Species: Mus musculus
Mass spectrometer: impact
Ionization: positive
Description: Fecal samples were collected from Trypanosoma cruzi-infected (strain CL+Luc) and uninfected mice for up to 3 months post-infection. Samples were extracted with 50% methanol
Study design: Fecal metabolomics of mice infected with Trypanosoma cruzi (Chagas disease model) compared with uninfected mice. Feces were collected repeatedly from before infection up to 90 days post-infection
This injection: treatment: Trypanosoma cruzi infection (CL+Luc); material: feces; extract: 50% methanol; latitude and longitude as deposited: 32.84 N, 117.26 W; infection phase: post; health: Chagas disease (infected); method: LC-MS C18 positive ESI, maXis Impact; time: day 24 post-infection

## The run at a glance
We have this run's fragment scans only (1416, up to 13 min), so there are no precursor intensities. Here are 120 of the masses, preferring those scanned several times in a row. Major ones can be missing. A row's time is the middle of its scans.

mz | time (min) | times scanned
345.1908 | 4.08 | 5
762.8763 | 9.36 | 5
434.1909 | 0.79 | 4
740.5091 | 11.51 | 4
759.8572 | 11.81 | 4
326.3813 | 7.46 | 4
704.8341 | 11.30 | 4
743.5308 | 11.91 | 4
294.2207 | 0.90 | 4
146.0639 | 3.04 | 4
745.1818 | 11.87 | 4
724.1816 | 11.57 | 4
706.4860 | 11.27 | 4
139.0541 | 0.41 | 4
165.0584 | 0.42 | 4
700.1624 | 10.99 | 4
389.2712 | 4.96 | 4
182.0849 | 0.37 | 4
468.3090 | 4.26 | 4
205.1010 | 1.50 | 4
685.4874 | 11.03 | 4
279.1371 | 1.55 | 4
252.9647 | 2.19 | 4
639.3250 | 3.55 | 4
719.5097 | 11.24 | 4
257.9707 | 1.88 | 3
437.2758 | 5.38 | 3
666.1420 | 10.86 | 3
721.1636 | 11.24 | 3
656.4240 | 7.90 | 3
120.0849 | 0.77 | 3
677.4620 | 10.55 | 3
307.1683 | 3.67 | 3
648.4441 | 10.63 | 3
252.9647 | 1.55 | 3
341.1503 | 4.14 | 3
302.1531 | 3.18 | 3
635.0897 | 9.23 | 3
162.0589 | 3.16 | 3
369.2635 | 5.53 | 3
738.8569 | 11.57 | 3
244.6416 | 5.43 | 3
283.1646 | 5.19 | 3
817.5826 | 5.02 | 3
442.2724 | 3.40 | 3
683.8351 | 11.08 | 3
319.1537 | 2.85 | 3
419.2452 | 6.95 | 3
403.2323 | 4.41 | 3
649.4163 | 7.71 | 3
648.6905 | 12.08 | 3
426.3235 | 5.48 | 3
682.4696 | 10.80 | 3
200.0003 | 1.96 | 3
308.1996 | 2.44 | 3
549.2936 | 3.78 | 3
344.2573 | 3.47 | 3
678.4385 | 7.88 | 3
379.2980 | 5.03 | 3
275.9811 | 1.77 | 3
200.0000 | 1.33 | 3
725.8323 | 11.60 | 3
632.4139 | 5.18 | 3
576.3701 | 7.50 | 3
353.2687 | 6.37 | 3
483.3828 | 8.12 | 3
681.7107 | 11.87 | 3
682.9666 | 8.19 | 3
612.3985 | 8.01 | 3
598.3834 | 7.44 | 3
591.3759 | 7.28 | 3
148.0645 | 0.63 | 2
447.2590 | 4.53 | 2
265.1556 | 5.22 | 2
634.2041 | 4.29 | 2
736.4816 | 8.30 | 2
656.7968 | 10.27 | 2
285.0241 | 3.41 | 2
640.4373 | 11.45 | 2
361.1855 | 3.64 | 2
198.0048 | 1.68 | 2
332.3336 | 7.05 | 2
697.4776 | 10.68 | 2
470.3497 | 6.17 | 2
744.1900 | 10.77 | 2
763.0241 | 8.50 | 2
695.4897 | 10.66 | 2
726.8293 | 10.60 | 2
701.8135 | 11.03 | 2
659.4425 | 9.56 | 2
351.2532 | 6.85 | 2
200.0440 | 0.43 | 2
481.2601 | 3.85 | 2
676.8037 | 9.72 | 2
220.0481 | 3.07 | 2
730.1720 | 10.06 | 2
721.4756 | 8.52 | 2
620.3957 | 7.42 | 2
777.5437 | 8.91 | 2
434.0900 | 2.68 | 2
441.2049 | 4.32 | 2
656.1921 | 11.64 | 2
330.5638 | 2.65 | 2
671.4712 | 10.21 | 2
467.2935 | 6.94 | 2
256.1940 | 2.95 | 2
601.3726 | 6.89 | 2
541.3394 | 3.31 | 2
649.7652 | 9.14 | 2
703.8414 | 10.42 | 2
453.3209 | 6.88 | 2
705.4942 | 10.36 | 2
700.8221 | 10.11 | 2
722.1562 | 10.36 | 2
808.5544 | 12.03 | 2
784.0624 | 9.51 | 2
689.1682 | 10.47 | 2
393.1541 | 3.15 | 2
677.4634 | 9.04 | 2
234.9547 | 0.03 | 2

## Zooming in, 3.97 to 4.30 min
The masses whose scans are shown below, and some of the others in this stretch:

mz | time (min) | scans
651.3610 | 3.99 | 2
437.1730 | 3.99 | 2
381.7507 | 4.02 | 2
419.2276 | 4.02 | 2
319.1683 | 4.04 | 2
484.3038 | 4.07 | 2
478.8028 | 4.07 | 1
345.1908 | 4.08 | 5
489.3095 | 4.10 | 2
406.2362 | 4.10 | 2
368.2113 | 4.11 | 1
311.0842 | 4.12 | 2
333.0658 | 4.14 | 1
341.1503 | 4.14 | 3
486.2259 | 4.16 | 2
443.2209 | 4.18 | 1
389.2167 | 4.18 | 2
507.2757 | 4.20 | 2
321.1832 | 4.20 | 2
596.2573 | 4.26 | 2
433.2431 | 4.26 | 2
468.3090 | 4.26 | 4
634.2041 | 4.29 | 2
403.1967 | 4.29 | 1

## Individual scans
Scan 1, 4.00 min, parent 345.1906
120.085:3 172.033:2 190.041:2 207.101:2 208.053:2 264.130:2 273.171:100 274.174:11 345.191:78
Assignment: Ion formula probably C21H29O2S+. A better scan would help confirm this. Estimated probability 0.70.
Possible structures for C21H28O2S [M+H]+ (probability): CC(=O)C1CCC2C3CC4SCC5(CCC(=O)C=C45)C3CCC12C, p=0.25; CC(=O)C1CCC2C3CC4=C5CC(=O)CCC5(CS4)C3CCC12C, p=0.05; other, p=0.70
Peak assignments: m/z 273.171 C18H25S+ loss of C3H4O2; m/z 345.191 C21H29O2S+ (precursor)

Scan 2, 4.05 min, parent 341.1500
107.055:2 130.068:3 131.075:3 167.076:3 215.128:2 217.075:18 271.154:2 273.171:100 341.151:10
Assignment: Ion formula probably C17H22N2NaO4+. Another ion of the same compound would help confirm this. Much of the strong signal is not assigned to this ion.

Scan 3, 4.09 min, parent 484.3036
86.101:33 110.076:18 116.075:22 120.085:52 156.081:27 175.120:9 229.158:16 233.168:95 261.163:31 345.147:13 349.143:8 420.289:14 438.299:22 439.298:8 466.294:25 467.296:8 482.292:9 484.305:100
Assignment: Precursor loses H2O to 466.294, CH2O2 to 438.299, CH2O2 + H2O to 420.289.

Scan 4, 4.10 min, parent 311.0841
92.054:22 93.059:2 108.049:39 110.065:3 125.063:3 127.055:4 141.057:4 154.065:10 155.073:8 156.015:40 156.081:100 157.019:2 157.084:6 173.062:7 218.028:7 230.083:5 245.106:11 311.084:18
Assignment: Likely Sulfadimethoxine, COc1cc(NS(=O)(=O)c2ccc(N)cc2)nc(OC)n1 (C12H14N4O4S, [M+H]+). Estimated probability 0.79. Class: Benzene and substituted derivatives.
Possible structures for C12H14N4O4S [M+H]+ (probability): Sulfadimethoxine, COc1cc(NS(=O)(=O)c2ccc(N)cc2)nc(OC)n1, p=0.79; sulphamoprine, COc1cc(OC)nc(NS(=O)(=O)c2ccc(N)cc2)n1, p=0.09; Sulfadoxine, COc1ncnc(NS(=O)(=O)c2ccc(N)cc2)c1OC, p=0.05; other, p=0.07
Peak assignments: m/z 92.054 C3H10NS+; m/z 108.049 C3H10NOS+; m/z 141.057 C7H9O3+; m/z 156.081 C11H10N+; m/z 218.028 C11H8NO2S+ loss of CH7N3O2; m/z 245.106 C12H13N4O2+ loss of H2O2S; m/z 311.084 C12H15N4O4S+ (precursor)

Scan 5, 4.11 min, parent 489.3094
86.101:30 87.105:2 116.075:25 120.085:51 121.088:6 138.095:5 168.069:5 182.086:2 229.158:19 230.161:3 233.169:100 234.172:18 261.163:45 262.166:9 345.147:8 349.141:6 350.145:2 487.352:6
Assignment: Ion C26H41N4O5+, likely [M+H]+ of C26H40N4O5; structure open. Much of the strong signal is not assigned to this ion.

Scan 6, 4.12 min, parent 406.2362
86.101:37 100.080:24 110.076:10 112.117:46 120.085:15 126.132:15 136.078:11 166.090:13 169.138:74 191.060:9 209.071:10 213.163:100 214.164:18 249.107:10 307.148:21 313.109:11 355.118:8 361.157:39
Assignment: Ion formula probably C21H32N3O5+. A better scan would help confirm this. Much of the strong signal is not assigned to this ion.

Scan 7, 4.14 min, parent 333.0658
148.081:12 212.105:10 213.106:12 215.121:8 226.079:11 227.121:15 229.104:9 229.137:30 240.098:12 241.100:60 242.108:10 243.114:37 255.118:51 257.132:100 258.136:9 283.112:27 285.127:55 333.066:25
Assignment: Elutes with scan 4, and the two masses fit one molecule, C12H14N4O4S, as [M+H]+ there and [M+Na]+ here. So this ion is probably C12H14N4NaO4S+.

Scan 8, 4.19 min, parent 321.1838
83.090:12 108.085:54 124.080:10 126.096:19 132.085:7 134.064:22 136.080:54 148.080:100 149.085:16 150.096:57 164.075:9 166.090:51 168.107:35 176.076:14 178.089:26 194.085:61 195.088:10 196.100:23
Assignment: Ion formula probably C17H25N2O4+. This spectrum alone may not be enough to confirm it. Much of the strong signal is not assigned to this ion.

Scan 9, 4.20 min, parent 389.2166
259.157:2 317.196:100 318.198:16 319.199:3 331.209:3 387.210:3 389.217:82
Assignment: Ion formula probably C17H34NaO8+. Estimated probability 0.80.
Possible structures for C17H34O8 [M+Na]+ (probability): CCCCOCCOCCOCCOCCOCCOCCC(=O)O, p=0.37; other, p=0.63

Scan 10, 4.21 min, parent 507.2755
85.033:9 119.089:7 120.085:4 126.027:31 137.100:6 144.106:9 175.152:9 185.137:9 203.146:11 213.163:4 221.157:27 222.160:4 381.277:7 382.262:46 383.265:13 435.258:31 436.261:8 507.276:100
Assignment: Ion formula probably C23H43N2O8S+. Estimated probability 0.51.
Peak assignments: m/z 119.089 C6H15S+; m/z 120.085 C5H14NS+; m/z 185.137 C11H21S+; m/z 213.163 C11H21N2O2+; m/z 221.157 C11H25O2S+; m/z 435.258 C20H39N2O6S+ loss of C3H4O2; m/z 507.276 C23H43N2O8S+ (precursor)

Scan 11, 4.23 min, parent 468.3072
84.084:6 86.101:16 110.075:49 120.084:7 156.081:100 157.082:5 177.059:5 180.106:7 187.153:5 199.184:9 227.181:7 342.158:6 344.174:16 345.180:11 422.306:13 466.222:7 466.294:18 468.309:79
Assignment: Ion formula probably C24H42N3O6+. A better scan would help confirm this. Estimated probability 0.73.
Peak assignments: m/z 156.081 C11H10N+; m/z 227.181 C17H23+; m/z 422.306 C23H40N3O4+ loss of CH2O2; m/z 468.309 C24H42N3O6+ (precursor)

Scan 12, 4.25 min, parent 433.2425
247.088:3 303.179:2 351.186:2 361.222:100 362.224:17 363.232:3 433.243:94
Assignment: Ion C19H38NaO9+, likely [M+Na]+ of C19H38O9; structure open. Estimated probability 0.72.
Possible structures for C19H38O9 [M+Na]+ (probability): CCCCOCCOCCOCCOCCOCCOCCOCCC(=O)O, p=0.23; other, p=0.77

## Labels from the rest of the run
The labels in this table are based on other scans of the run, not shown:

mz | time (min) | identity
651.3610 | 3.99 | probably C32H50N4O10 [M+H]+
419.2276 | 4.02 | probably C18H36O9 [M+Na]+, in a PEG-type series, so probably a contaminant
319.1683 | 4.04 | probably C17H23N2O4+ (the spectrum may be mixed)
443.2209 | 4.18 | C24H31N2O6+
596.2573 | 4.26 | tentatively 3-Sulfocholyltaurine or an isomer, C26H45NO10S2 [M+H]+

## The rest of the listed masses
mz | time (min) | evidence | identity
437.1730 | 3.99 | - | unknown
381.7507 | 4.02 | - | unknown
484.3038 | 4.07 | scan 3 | unknown
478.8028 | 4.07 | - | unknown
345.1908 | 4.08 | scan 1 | tentatively C21H29O2S+, in a PEG-type series, so probably a contaminant
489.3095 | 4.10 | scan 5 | probably C26H40N4O5 [M+H]+ (the spectrum may be mixed)
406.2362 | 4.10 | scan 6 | tentatively C21H32N3O5+ (the spectrum may be mixed)
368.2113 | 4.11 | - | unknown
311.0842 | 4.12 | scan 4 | likely Sulfadimethoxine, C12H14N4O4S [M+H]+, often an added standard
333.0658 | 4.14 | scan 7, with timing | probably [M+Na]+ of the molecule that gives 311.0842 (likely Sulfadimethoxine), often an added standard
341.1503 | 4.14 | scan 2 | tentatively C17H22N2NaO4+ (the spectrum may be mixed)
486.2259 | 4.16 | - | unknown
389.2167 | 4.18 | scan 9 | tentatively C17H34NaO8+, in a PEG-type series, so probably a contaminant
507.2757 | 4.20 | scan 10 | tentatively C23H43N2O8S+
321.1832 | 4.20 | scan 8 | tentatively C17H25N2O4+ (the spectrum may be mixed)
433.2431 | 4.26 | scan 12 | probably C19H38O9 [M+Na]+, in a PEG-type series, so probably a contaminant
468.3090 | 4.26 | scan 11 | tentatively C24H42N3O6+
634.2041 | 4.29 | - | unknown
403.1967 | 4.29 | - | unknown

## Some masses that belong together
- At 4.12 min, 2 masses probably come from one molecule, likely Sulfadimethoxine (C12H14N4O4S), often an added standard: 311.0842 [M+H]+ and 333.0658 [M+Na]+.